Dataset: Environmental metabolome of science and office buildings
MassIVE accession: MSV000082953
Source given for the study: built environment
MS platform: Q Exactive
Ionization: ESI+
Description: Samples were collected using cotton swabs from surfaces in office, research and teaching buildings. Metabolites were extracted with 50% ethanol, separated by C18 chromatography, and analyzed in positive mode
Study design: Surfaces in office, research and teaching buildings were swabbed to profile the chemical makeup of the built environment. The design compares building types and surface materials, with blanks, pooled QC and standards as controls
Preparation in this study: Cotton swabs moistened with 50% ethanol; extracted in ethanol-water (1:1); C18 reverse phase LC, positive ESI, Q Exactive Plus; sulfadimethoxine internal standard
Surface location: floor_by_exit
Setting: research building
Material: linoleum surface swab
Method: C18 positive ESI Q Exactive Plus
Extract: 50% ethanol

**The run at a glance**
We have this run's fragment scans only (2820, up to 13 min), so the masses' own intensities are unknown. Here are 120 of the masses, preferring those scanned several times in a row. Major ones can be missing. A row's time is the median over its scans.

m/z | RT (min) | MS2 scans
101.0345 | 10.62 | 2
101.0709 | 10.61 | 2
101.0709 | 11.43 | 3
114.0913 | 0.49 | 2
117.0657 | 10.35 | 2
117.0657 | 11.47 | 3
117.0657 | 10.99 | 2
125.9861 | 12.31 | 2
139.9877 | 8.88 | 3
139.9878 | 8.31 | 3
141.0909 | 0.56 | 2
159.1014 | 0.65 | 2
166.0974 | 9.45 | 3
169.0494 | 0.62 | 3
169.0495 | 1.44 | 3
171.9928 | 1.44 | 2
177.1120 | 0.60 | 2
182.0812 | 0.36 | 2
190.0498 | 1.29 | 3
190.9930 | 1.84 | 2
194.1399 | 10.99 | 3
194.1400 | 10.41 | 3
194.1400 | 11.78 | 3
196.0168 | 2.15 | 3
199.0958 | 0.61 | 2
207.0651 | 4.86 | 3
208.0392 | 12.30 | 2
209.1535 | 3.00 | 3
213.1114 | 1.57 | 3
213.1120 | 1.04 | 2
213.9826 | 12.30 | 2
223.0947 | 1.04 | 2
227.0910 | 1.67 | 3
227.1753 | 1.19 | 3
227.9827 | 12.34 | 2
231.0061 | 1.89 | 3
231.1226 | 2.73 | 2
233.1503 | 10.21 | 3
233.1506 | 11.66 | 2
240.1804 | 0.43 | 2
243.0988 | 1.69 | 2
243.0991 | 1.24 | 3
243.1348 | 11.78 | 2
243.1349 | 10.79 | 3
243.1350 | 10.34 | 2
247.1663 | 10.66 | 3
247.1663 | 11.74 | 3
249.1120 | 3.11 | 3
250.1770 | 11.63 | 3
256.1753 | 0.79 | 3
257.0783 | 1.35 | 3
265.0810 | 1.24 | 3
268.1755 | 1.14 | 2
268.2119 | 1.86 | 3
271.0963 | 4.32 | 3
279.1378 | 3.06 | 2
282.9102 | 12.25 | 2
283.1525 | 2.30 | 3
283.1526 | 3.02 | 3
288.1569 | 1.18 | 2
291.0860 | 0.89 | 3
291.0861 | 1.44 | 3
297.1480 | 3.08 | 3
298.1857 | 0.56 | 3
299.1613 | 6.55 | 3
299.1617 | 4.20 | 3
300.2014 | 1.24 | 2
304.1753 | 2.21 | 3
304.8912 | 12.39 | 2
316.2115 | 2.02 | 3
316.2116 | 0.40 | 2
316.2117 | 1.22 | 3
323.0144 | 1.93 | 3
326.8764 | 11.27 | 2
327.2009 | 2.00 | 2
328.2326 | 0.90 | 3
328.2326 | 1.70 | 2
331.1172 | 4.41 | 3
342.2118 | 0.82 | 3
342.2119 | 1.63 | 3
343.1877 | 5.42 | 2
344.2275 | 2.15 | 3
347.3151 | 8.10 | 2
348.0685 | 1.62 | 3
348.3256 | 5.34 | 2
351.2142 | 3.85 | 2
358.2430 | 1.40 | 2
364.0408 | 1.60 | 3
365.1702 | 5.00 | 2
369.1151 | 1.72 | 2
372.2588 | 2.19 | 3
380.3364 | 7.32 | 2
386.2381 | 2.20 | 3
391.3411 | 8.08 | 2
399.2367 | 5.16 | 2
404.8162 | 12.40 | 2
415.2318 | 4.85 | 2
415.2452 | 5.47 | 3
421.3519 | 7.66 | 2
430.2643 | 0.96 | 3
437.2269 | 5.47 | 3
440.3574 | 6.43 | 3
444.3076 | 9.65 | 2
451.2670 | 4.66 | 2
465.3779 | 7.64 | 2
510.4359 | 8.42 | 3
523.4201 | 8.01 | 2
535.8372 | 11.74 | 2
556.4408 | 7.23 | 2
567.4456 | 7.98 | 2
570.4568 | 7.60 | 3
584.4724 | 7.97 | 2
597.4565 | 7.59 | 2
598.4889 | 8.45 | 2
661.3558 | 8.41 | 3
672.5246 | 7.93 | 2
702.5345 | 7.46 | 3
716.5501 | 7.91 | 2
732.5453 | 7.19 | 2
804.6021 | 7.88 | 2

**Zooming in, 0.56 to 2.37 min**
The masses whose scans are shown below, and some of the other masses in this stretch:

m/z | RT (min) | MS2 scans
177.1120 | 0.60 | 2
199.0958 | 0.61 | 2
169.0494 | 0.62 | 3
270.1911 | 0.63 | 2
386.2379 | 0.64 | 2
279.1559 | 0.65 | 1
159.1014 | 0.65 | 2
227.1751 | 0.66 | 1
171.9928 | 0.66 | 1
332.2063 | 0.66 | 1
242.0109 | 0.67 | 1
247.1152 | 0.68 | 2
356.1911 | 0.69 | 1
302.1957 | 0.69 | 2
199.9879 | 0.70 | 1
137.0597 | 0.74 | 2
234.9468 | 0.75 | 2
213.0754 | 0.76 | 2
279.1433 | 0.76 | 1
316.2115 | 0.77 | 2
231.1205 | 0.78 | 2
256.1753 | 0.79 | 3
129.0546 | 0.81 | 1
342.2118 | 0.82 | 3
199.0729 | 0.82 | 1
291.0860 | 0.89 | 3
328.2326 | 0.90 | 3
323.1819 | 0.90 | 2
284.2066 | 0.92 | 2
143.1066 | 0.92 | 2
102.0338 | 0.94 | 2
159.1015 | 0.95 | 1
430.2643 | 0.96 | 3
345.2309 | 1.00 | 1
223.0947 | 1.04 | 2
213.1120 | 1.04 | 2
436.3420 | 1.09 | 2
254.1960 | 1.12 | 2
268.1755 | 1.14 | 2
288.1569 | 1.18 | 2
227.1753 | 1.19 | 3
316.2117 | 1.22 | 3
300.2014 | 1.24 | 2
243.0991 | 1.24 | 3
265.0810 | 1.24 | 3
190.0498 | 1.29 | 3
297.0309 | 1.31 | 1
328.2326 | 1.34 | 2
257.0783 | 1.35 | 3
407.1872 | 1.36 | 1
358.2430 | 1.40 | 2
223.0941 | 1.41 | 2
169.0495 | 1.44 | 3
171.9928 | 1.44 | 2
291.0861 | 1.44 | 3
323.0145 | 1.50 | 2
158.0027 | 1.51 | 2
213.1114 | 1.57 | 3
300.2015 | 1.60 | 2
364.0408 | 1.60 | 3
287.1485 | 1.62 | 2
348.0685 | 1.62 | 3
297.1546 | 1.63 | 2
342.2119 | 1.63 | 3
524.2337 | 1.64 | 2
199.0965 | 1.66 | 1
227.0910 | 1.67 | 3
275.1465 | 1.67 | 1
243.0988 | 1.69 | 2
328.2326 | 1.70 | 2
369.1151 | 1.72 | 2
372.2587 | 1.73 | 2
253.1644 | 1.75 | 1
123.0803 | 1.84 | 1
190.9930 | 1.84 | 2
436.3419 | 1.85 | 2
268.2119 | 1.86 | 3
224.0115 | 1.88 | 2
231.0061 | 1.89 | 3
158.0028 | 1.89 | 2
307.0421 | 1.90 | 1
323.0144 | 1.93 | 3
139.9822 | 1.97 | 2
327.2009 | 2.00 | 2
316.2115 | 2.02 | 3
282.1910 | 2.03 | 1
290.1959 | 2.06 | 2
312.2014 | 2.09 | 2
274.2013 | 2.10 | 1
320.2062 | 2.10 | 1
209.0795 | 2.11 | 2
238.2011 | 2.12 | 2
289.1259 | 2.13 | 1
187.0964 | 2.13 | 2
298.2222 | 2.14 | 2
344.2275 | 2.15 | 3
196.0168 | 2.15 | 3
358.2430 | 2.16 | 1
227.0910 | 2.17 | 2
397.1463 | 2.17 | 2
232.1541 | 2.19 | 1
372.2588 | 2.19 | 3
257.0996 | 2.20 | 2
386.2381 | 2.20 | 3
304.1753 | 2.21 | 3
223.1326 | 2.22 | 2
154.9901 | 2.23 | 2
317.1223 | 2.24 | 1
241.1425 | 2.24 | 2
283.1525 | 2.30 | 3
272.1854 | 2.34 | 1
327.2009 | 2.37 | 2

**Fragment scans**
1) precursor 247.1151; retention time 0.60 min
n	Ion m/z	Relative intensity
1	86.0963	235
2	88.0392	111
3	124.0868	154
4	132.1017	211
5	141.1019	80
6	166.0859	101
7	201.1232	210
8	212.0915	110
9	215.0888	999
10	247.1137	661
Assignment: Neutral losses: CH4O to 215.0888. By mass alone: 141.1019 C7H13N2O+, 124.0868 C6H10N3+, 88.0392 C3H6NO2+, 86.0963 C5H12N+. Often a marker: 86.0963 (leucine or isoleucine immonium); isomers are possible.

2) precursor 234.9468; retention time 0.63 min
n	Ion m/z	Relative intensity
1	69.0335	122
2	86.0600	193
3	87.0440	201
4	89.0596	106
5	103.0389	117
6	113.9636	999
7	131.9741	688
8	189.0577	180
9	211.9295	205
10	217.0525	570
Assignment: Probably not a sample metabolite as such: iron adduct ion, FeC4H7N2O4S+. Confidence 0.63.

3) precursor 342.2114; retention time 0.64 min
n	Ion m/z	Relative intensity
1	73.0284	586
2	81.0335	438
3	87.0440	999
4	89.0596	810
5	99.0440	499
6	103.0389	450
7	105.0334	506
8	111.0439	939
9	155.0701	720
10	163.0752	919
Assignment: Ion formula probably C14H32NO8+. This scan alone may not settle the call. Confidence 0.82.
Fragment ions: 73.0284 C3H5O2+ | 81.0335 C5H5O+ | 87.0440 C4H7O2+ | 89.0596 C4H9O2+ | 99.0440 C5H7O2+ | 103.0389 C4H7O3+ | 105.0334 C7H5O+ | 111.0439 C6H7O2+ | 155.0701 C8H11O3+ | 163.0752 C10H11O2+

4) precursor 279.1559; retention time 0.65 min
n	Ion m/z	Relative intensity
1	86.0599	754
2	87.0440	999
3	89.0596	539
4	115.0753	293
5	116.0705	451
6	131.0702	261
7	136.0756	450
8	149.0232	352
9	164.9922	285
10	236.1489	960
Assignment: By mass alone: 131.0702 C6H11O3+, 116.0705 C5H10NO2+, 115.0753 C6H11O2+, 89.0596 C4H9O2+, 87.0440 C4H7O2+, 86.0599 C4H8NO+. Often a marker: 89.0596 (polyethylene glycol unit); isomers are possible.

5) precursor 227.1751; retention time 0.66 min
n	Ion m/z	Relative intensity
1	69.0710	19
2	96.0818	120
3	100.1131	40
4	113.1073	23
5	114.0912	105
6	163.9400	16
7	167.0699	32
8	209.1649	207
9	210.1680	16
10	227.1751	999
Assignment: Composition C12H23N2O2+; not identified further. This scan alone may not settle the call. Confidence 0.92.
Fragment ions: 113.1073 C6H13N2+ | 114.0912 C6H12NO+ | 209.1649 C12H21N2O+ | 227.1751 precursor

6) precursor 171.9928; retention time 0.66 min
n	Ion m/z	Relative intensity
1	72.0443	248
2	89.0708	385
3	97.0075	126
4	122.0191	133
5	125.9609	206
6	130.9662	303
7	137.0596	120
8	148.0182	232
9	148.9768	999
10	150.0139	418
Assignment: Likely inorganic or metal-containing ion. This scan alone may not settle the call. Confidence 0.78.

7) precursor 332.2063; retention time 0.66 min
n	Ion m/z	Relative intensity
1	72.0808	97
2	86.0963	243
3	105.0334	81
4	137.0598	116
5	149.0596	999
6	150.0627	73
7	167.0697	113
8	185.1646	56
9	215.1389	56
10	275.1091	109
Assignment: Ion formula probably C16H30NO6+. This scan alone may not settle the call. Confidence 0.76.
Fragment ions: 105.0334 C7H5O+ | 137.0598 C8H9O2+ | 149.0596 C9H9O2+ | 167.0697 C9H11O3+

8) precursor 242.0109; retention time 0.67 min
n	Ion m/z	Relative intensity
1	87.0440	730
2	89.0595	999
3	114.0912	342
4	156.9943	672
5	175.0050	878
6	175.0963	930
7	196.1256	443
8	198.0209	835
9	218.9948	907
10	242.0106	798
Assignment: Probably not a sample metabolite as such: iron adduct ion, FeC8H12NO4+. Confidence 0.80.

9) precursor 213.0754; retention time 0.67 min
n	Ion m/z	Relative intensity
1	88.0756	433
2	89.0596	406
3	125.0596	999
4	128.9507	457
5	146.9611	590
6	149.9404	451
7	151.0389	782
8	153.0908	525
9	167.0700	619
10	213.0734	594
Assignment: Neutral losses: CH2O2 to 167.0700. By mass alone: 125.0596 C7H9O2+, 89.0596 C4H9O2+. Often a marker: 89.0596 (polyethylene glycol unit); isomers are possible.

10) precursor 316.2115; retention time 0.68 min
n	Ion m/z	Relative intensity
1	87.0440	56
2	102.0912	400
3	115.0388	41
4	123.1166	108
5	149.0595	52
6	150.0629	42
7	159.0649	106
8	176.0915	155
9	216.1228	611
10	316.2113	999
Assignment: [M+H]+ of C16H29NO5; best candidate, uncertain: COC(=O)CCC(=O)OCCN1C(C)(C)CC(O)CC1(C)C. Confidence 0.63.
Possible structures for C16H29NO5 [M+H]+ (probability): COC(=O)CCC(=O)OCCN1C(C)(C)CC(O)CC1(C)C (63%) | C=C(CC(=O)OC)OOCCN1C(C)(C)CC(O)CC1(C)C (6%) | COC(=O)CCC(=O)OCCN1C(C)(C)CCC(O)C1(C)C (3%) | not listed (28%)
Fragment ions: 87.0440 C4H7O2+ | 102.0912 C5H12NO+ | 115.0388 C5H7O3+ | 123.1166 C9H15+ | 149.0595 C9H9O2+ | 159.0649 C7H11O4+ | 176.0915 C7H14NO4+ | 216.1228 C10H18NO4+ | 316.2113 precursor

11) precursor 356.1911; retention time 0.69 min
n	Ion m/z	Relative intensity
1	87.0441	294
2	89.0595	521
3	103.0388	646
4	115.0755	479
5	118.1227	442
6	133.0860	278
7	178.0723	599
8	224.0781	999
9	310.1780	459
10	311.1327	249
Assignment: Ion formula probably C14H30NO9+. This scan alone may not settle the call. Confidence 0.70.
Fragment ions: 87.0441 C4H7O2+ | 89.0595 C4H9O2+ | 103.0388 C4H7O3+ | 115.0755 C6H11O2+ | 133.0860 C6H13O3+ | 311.1327 C12H23O9+

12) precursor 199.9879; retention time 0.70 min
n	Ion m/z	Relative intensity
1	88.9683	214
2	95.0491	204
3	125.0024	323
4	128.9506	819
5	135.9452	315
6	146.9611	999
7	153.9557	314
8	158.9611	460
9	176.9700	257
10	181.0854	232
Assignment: Probably not a sample metabolite as such: iron adduct ion, FeC5H8N2O3+. Confidence 0.95.

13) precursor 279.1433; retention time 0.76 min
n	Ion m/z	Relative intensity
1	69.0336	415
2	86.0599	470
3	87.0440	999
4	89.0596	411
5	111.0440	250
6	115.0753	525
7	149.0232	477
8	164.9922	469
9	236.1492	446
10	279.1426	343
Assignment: Ion formula probably C12H23O7+. Confidence 0.77.
Fragment ions: 69.0336 C4H5O+ | 87.0440 C4H7O2+ | 89.0596 C4H9O2+ | 111.0440 C6H7O2+ | 115.0753 C6H11O2+ | 149.0232 C8H5O3+ | 279.1426 precursor

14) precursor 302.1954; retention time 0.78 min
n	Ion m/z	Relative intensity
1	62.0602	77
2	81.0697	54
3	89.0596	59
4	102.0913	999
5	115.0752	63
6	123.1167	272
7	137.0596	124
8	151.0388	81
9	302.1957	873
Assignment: [M+H]+ of C15H27NO5; best candidate, uncertain: CC1(C)CC(OC(=O)CCC(=O)O)CC(C)(C)N1CCO. Confidence 0.62.
Possible structures for C15H27NO5 [M+H]+ (probability): CC1(C)CC(OC(=O)CCC(=O)O)CC(C)(C)N1CCO (62%) | CC1(C)CC(O)CC(C)(C)N1CCOC(=O)CCC(=O)O (5%) | CCON1C(C)(C)CC(OC(=O)CCC(=O)O)CC1(C)C (4%) | CC(O)N1C(C)(C)CC(OC(=O)CCC(=O)O)CC1(C)C (3%) | not listed (26%)
Fragment ions: 62.0602 C2H8NO+ | 81.0697 C6H9+ | 89.0596 C4H9O2+ | 102.0913 C5H12NO+ | 115.0752 C6H11O2+ | 123.1167 C9H15+ | 137.0596 C8H9O2+ | 151.0388 C8H7O3+ | 302.1957 precursor

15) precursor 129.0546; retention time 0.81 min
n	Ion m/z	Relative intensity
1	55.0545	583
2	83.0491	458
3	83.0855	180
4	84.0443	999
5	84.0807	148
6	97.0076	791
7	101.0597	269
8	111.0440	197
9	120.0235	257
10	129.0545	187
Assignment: Neutral losses: H2O to 111.0440, CO to 101.0597, CH2O2 to 83.0491, C2H2O3 to 55.0545. By mass alone: 111.0440 C6H7O2+, 101.0597 C5H9O2+, 84.0443 C4H6NO+, 83.0491 C5H7O+, 55.0545 C4H7+. Often a marker: 84.0443 (glutamate or glutamine fragment); isomers are possible.

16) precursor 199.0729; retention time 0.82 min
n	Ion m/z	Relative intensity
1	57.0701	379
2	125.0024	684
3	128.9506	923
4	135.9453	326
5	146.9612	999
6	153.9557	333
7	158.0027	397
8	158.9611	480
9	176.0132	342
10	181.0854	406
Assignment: Ion formula probably C6H16O5P+. May be an in-source fragment. Much of the strong signal is not assigned to this ion.

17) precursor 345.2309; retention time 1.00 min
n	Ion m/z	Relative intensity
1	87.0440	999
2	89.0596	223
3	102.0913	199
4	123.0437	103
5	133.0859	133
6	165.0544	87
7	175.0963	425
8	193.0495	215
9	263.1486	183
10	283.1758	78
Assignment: [M+NH4]+ of C14H30O8; best candidate, uncertain: heptaethylene glycol, OCCOCCOCCOCCOCCOCCOCCO. What was isolated is the M+1 isotope of that ion. Confidence 0.64.

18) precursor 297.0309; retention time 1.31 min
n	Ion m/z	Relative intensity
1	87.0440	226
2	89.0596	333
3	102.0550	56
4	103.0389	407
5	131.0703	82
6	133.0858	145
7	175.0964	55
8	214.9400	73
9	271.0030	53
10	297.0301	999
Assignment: By mass alone: 103.0389 C4H7O3+, 89.0596 C4H9O2+, 87.0440 C4H7O2+. Often a marker: 89.0596 (polyethylene glycol unit); isomers are possible.

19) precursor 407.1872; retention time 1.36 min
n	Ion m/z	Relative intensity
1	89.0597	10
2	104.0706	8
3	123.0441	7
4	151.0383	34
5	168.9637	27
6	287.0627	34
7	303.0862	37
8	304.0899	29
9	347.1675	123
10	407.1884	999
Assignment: By mass alone: 123.0441 C7H7O2+, 104.0706 C4H10NO2+, 89.0597 C4H9O2+.

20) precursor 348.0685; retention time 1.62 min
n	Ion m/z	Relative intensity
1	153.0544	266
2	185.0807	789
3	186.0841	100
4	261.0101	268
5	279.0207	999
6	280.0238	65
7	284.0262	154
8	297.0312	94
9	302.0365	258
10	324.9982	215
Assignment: By mass alone: 153.0544 C8H9O3+.

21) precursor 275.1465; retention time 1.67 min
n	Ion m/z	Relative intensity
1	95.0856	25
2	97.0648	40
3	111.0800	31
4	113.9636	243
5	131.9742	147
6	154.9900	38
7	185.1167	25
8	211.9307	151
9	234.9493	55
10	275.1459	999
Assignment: Composition C11H24NaO6+; not identified further. This ion alone may not settle the call.

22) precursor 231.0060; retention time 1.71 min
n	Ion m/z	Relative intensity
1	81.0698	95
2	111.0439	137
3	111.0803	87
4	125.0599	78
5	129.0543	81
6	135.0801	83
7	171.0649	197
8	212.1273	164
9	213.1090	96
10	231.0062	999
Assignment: By mass alone: 111.0439 C6H7O2+.

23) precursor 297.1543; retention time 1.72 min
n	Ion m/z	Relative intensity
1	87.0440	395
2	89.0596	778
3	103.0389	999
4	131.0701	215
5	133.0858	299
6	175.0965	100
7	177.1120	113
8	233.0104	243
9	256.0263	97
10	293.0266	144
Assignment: Probably not a sample metabolite as such: magnesium adduct ion, MgC17H23NO2+. Confidence 0.78.

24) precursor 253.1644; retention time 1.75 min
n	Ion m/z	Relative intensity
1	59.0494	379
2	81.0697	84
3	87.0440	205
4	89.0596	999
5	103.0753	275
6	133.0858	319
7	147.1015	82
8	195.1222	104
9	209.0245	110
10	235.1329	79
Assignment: Likely 2,5,8,11,14-Pentaoxahexadecan-16-ol, COCCOCCOCCOCCOCCO (C11H24O6, [M+H]+). Confidence 0.86. Likely class: Organooxygen compounds. This scan alone may not settle the call.
Possible structures for C11H24O6 [M+H]+ (probability): 2,5,8,11,14-Pentaoxahexadecan-16-ol, COCCOCCOCCOCCOCCO (86%) | not listed (14%)
Fragment ions: 59.0494 C3H7O+ | 81.0697 C6H9+ | 87.0440 C4H7O2+ | 89.0596 C4H9O2+ | 103.0753 C5H11O2+ (piece *CCOCCOC) | 133.0858 C6H13O3+ | 147.1015 C7H15O3+ (piece *CCOCCOCCOC) | 195.1222 C8H19O5+ (piece *OCCOCCOCCOCCO)

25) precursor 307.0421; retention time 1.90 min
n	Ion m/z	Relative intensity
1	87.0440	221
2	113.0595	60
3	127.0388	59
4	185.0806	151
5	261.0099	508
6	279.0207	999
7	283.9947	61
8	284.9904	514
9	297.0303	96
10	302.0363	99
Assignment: By mass alone: 127.0388 C6H7O3+, 113.0595 C6H9O2+, 87.0440 C4H7O2+.

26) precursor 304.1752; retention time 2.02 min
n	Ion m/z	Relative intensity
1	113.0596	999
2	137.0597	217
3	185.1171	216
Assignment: Likely C=C(C)C(=O)OCCOCCOCCOC(=O)C(=C)C (C14H22O6, [M+NH4]+). Confidence 0.75. Likely class: Carboxylic acids and derivatives.
Possible structures for C14H22O6 [M+NH4]+ (probability): C=C(C)C(=O)OCCOCCOCCOC(=O)C(=C)C (75%) | not listed (25%)
Fragment ions: 113.0596 C6H9O2+ (piece *CCOC(=O)C(=C)C) | 137.0597 C8H9O2+ | 185.1171 C10H17O3+

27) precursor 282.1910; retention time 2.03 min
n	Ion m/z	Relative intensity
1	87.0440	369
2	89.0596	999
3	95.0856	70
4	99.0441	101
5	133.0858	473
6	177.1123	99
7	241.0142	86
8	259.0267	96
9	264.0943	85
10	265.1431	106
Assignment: Likely formula C12H24O6 ([M+NH4]+, ion C12H28NO6+). Confidence 0.79.
Possible structures (probability): 18-Crown-6, C1COCCOCCOCCOCCOCCO1 as [M+NH4]+ (38%) | NCCOCCOCCOCCOCCOCCO as [M+H]+ (11%) | not listed (51%)
Fragment ions: 87.0440 C4H7O2+ | 89.0596 C4H9O2+ | 95.0856 C7H11+ | 99.0441 C5H7O2+ | 133.0858 C6H13O3+ | 177.1123 C8H17O4+

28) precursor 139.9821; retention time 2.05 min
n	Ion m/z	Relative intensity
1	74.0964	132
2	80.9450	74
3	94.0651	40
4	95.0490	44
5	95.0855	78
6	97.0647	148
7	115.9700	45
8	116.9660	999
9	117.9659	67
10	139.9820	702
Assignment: Not annotated.

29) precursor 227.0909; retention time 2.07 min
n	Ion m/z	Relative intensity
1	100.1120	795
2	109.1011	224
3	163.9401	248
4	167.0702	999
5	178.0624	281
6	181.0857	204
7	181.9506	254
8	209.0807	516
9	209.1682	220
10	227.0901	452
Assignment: Likely formula C11H14O5 ([M+H]+, ion C11H15O5+). Confidence 0.78.
Fragment ions: 109.1011 C8H13+ | 167.0702 C9H11O3+ | 178.0624 C10H10O3+• | 181.0857 C10H13O3+ | 209.0807 C11H13O4+ | 227.0901 precursor

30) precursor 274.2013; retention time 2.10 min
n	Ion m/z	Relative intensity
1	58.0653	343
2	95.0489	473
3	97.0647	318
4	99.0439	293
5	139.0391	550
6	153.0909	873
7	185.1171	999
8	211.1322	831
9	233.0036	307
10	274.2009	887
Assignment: Composition C14H28NO4+; not identified further. This scan alone may not settle the call. Confidence 0.94.
Fragment ions: 95.0489 C6H7O+ | 97.0647 C6H9O+ | 99.0439 C5H7O2+ | 139.0391 C7H7O3+ | 185.1171 C10H17O3+ | 211.1322 C12H19O3+ | 274.2009 precursor

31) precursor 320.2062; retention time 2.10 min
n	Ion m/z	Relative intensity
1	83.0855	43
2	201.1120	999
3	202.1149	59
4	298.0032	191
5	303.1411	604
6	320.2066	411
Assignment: Likely formula C15H26O6 ([M+NH4]+, ion C15H30NO6+). This scan alone may not settle the call. Confidence 0.71.
Fragment ions: 83.0855 C6H11+ | 201.1120 C10H17O4+ | 320.2066 precursor

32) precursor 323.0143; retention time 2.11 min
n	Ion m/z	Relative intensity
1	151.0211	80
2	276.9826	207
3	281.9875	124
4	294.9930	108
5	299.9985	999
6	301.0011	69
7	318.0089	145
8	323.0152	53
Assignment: Probably not a sample metabolite as such: iron adduct ion, FeC12H15N2O3S+. Confidence 0.56.

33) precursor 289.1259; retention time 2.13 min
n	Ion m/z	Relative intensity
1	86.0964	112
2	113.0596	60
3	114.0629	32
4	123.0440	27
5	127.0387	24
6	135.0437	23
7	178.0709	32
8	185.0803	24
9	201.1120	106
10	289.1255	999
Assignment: By mass alone: 123.0440 C7H7O2+, 113.0596 C6H9O2+, 86.0964 C5H12N+. Often a marker: 86.0964 (leucine or isoleucine immonium); isomers are possible.

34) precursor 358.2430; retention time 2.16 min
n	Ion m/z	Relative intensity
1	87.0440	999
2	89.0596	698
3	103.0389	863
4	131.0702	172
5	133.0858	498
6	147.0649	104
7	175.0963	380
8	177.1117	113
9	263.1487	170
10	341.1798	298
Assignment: Ion formula probably C15H36NO8+. Confidence 0.61.
Fragment ions: 87.0440 C4H7O2+ | 89.0596 C4H9O2+ | 103.0389 C4H7O3+ | 131.0702 C6H11O3+ | 133.0858 C6H13O3+ | 147.0649 C6H11O4+ | 175.0963 C8H15O4+ | 177.1117 C8H17O4+ | 263.1487 C12H23O6+

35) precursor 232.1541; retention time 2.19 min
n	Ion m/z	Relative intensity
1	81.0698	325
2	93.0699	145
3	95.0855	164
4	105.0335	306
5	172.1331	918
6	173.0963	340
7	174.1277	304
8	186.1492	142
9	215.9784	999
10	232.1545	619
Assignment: Ion formula probably C11H22NO4+. Confidence 0.67.
Fragment ions: 81.0698 C6H9+ | 93.0699 C7H9+ | 95.0855 C7H11+ | 105.0335 C7H5O+ | 172.1331 C9H18NO2+ | 186.1492 C10H20NO2+ | 232.1545 precursor

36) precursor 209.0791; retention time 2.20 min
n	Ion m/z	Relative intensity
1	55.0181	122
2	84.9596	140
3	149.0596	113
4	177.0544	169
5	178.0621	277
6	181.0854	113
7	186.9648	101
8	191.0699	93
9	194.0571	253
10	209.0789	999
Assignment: By mass alone: 55.0181 C3H3O+.

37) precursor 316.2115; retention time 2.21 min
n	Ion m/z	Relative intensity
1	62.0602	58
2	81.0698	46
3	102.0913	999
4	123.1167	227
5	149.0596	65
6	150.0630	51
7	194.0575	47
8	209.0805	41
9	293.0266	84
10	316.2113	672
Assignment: Likely formula C16H29NO5 ([M+H]+, ion C16H30NO5+). Confidence 0.88. Likely class: Fatty Acyls.
Possible structures for C16H29NO5 [M+H]+ (probability): COC(=O)CCC(=O)OCCN1C(C)(C)CC(O)CC1(C)C (11%) | CC1(C)CC(OC(=O)CCCC(=O)O)CC(C)(C)N1CCO (in silico) (3%) | COC(=O)CCC(=O)OC1CC(C)(C)N(CCO)C(C)(C)C1 (in silico) (3%) | not listed (83%)
Fragment ions: 62.0602 C2H8NO+ | 81.0698 C6H9+ | 102.0913 C5H12NO+ | 123.1167 C9H15+ | 149.0596 C9H9O2+ | 316.2113 precursor

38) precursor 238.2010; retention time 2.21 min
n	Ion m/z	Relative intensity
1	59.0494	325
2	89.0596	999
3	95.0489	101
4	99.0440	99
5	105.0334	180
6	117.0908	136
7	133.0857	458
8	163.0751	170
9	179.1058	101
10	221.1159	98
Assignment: Ion formula probably C11H28NO4+. Confidence 0.63.
Fragment ions: 59.0494 C3H7O+ | 89.0596 C4H9O2+ | 95.0489 C6H7O+ | 99.0440 C5H7O2+ | 117.0908 C6H13O2+

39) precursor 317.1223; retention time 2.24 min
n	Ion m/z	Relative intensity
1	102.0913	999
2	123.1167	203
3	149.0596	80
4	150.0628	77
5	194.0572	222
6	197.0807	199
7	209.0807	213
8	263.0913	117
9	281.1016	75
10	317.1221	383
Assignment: Likely formula C14H20O8 ([M+H]+, ion C14H21O8+).

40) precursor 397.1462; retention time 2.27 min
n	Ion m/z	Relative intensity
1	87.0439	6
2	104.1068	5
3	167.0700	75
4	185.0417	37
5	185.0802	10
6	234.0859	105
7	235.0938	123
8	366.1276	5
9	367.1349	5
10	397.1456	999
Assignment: Tentatively Dihydrosyringin, COc1cc(CCCO)cc(OC)c1OC1OC(CO)C(O)C(O)C1O or a related isomer (C17H26O9, [M+Na]+). Confidence 0.51.
Possible structures for C17H26O9 [M+Na]+ (probability): Dihydrosyringin, COc1cc(CCCO)cc(OC)c1OC1OC(CO)C(O)C(O)C1O (41%) | not listed (59%)
Fragment ions: 87.0439 C4H7O2+ | 167.0700 C9H11O3+ | 185.0417 C6H10NaO5+ | 185.0802 C9H13O4+ | 234.0859 C11H15NaO4+• | 235.0938 C11H16NaO4+ | 367.1349 C16H24NaO8+ | 397.1456 precursor

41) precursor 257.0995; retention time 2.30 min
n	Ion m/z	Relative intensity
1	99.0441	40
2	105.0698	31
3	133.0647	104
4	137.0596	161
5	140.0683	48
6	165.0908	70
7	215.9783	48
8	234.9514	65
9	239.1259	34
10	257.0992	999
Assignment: Ion formula probably C10H18NaO6+. This ion alone may not settle the call. Confidence 0.84.
Fragment ions: 99.0441 C5H7O2+ | 105.0698 C8H9+ | 133.0647 C9H9O+ | 137.0596 C8H9O2+ | 165.0908 C10H13O2+ | 257.0992 precursor

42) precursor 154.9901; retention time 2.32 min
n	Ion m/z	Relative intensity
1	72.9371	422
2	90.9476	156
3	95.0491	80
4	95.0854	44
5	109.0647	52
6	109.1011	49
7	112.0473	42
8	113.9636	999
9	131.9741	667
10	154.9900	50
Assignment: Likely inorganic or metal-containing ion. Confidence 0.80.

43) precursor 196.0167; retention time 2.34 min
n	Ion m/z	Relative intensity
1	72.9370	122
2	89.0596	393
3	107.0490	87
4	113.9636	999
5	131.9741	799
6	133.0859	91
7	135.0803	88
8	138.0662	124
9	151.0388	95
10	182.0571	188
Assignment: Probably not a sample metabolite as such: iron adduct ion, FeC6H10N3O+. Confidence 0.52.

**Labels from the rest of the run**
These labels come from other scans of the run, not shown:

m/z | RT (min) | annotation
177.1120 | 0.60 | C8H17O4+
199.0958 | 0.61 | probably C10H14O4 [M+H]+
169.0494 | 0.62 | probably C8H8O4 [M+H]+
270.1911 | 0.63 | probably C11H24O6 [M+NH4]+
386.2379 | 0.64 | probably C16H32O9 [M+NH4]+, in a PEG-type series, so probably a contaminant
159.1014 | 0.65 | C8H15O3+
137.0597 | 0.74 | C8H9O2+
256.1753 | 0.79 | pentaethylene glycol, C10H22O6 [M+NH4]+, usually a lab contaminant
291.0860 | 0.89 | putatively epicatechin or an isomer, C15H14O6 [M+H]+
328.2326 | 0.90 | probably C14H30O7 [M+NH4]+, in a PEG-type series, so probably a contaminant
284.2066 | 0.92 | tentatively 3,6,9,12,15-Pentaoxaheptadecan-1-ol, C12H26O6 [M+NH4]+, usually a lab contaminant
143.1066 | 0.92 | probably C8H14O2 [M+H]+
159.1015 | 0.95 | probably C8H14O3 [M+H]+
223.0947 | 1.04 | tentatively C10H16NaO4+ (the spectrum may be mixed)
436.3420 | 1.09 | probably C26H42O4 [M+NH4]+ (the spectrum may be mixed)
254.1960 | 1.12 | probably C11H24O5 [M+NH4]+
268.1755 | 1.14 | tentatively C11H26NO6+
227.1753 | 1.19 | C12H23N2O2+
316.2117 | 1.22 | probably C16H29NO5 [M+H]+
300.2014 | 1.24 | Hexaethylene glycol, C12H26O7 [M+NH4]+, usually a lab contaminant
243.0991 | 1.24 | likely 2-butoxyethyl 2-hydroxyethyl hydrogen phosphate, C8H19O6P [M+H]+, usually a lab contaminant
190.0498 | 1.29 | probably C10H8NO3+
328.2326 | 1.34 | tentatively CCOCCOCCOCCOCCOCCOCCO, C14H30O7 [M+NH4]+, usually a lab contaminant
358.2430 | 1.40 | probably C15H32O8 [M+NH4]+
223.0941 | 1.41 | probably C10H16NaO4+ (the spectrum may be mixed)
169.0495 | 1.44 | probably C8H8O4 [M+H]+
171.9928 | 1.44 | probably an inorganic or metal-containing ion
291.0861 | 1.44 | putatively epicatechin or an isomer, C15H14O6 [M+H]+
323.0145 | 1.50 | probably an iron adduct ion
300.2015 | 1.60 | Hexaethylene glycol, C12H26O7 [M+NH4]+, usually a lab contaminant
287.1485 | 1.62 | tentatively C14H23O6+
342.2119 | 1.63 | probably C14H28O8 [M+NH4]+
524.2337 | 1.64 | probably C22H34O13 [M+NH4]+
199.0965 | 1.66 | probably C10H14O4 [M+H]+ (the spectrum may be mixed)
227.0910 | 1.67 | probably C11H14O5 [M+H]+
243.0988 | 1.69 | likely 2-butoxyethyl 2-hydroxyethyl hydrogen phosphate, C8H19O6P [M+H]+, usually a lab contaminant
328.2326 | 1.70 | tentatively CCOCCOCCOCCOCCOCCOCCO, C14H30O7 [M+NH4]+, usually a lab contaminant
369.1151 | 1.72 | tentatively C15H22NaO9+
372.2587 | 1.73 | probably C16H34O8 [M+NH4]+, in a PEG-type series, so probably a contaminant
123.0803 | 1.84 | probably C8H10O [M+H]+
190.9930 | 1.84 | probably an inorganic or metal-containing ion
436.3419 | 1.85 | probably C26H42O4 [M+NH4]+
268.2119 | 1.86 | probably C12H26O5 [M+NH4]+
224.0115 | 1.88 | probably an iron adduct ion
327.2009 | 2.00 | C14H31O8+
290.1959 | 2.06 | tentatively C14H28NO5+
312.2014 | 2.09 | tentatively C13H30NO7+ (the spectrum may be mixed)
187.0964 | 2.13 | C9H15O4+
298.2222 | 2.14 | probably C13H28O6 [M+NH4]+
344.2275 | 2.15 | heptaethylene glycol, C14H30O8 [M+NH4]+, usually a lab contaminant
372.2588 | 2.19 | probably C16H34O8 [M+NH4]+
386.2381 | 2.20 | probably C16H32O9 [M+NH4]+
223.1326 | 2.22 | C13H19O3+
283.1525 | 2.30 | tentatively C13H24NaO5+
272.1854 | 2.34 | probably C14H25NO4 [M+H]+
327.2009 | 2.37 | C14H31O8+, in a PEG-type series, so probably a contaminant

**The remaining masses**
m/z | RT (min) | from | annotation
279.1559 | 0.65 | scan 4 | unlabelled
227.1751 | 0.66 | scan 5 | probably C12H23N2O2+
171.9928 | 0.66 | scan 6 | probably an inorganic or metal-containing ion
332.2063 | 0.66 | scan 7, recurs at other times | tentatively C16H30NO6+ (perhaps background, or a peak's tail)
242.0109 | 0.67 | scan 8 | probably an iron adduct ion
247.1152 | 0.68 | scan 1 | unlabelled
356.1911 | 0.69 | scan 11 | tentatively C14H30NO9+
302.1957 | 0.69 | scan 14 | tentatively CC1(C)CC(OC(=O)CCC(=O)O)CC(C)(C)N1CCO, C15H27NO5 [M+H]+, usually a lab contaminant
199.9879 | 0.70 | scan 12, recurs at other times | probably an iron adduct ion (perhaps background, or a peak's tail)
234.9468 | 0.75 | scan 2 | probably an iron adduct ion
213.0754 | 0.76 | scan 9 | unlabelled
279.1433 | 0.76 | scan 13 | tentatively C12H23O7+
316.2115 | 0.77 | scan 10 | tentatively COC(=O)CCC(=O)OCCN1C(C)(C)CC(O)CC1(C)C, C16H29NO5 [M+H]+, usually a lab contaminant
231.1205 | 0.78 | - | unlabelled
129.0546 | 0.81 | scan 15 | unlabelled
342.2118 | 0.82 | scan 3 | tentatively C14H32NO8+, in a PEG-type series, so probably a contaminant
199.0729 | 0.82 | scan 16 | tentatively C6H16O5P+ (the spectrum may be mixed)
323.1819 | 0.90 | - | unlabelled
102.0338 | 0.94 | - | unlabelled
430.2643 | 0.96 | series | probably a PEG-type polymer or detergent, one of a series with steps of C2H4O
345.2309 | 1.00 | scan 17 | perhaps an isotope peak of C14H34NO8+
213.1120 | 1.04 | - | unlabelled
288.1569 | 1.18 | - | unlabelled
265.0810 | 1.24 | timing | probably [M+Na]+ of the molecule that gives 243.0991 (C8H19O6P), usually a lab contaminant
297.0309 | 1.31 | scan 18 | unlabelled
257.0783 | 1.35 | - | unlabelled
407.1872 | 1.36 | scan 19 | unlabelled
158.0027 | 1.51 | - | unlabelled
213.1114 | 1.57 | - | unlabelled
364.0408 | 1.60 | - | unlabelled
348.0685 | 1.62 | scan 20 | unlabelled
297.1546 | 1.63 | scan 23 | probably a magnesium adduct ion
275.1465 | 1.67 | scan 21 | probably C11H24NaO6+
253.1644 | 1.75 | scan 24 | likely 2,5,8,11,14-Pentaoxahexadecan-16-ol, C11H24O6 [M+H]+, usually a lab contaminant
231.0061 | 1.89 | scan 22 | unlabelled
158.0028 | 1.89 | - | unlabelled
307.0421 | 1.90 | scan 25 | unlabelled
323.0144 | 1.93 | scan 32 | probably an iron adduct ion
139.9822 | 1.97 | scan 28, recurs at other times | unlabelled (perhaps background, or a peak's tail)
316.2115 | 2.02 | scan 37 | probably C16H29NO5 [M+H]+
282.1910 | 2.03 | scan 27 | probably C12H24O6 [M+NH4]+
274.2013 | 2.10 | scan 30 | probably C14H28NO4+
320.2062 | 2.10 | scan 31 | probably C15H26O6 [M+NH4]+
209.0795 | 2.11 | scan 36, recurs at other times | unlabelled (perhaps background, or a peak's tail)
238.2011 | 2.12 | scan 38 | tentatively C11H28NO4+
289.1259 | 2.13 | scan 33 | unlabelled
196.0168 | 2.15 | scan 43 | probably an iron adduct ion
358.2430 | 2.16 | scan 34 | tentatively C15H36NO8+
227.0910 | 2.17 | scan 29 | probably C11H14O5 [M+H]+
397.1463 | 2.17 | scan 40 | tentatively Dihydrosyringin or an isomer, C17H26O9 [M+Na]+
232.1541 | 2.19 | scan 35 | tentatively C11H22NO4+
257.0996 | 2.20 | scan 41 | tentatively C10H18NaO6+
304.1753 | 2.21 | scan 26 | likely C=C(C)C(=O)OCCOCCOCCOC(=O)C(=C)C, C14H22O6 [M+NH4]+, usually a lab contaminant
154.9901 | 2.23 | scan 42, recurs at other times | probably an inorganic or metal-containing ion (perhaps background, or a peak's tail)
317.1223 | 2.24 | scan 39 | probably C14H20O8 [M+H]+
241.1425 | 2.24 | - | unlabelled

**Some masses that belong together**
- At 1.24 min, 2 masses probably come from one molecule, likely 2-butoxyethyl 2-hydroxyethyl hydrogen phosphate (C8H19O6P), usually a lab contaminant: 243.0991 [M+H]+ and 265.0810 [M+Na]+.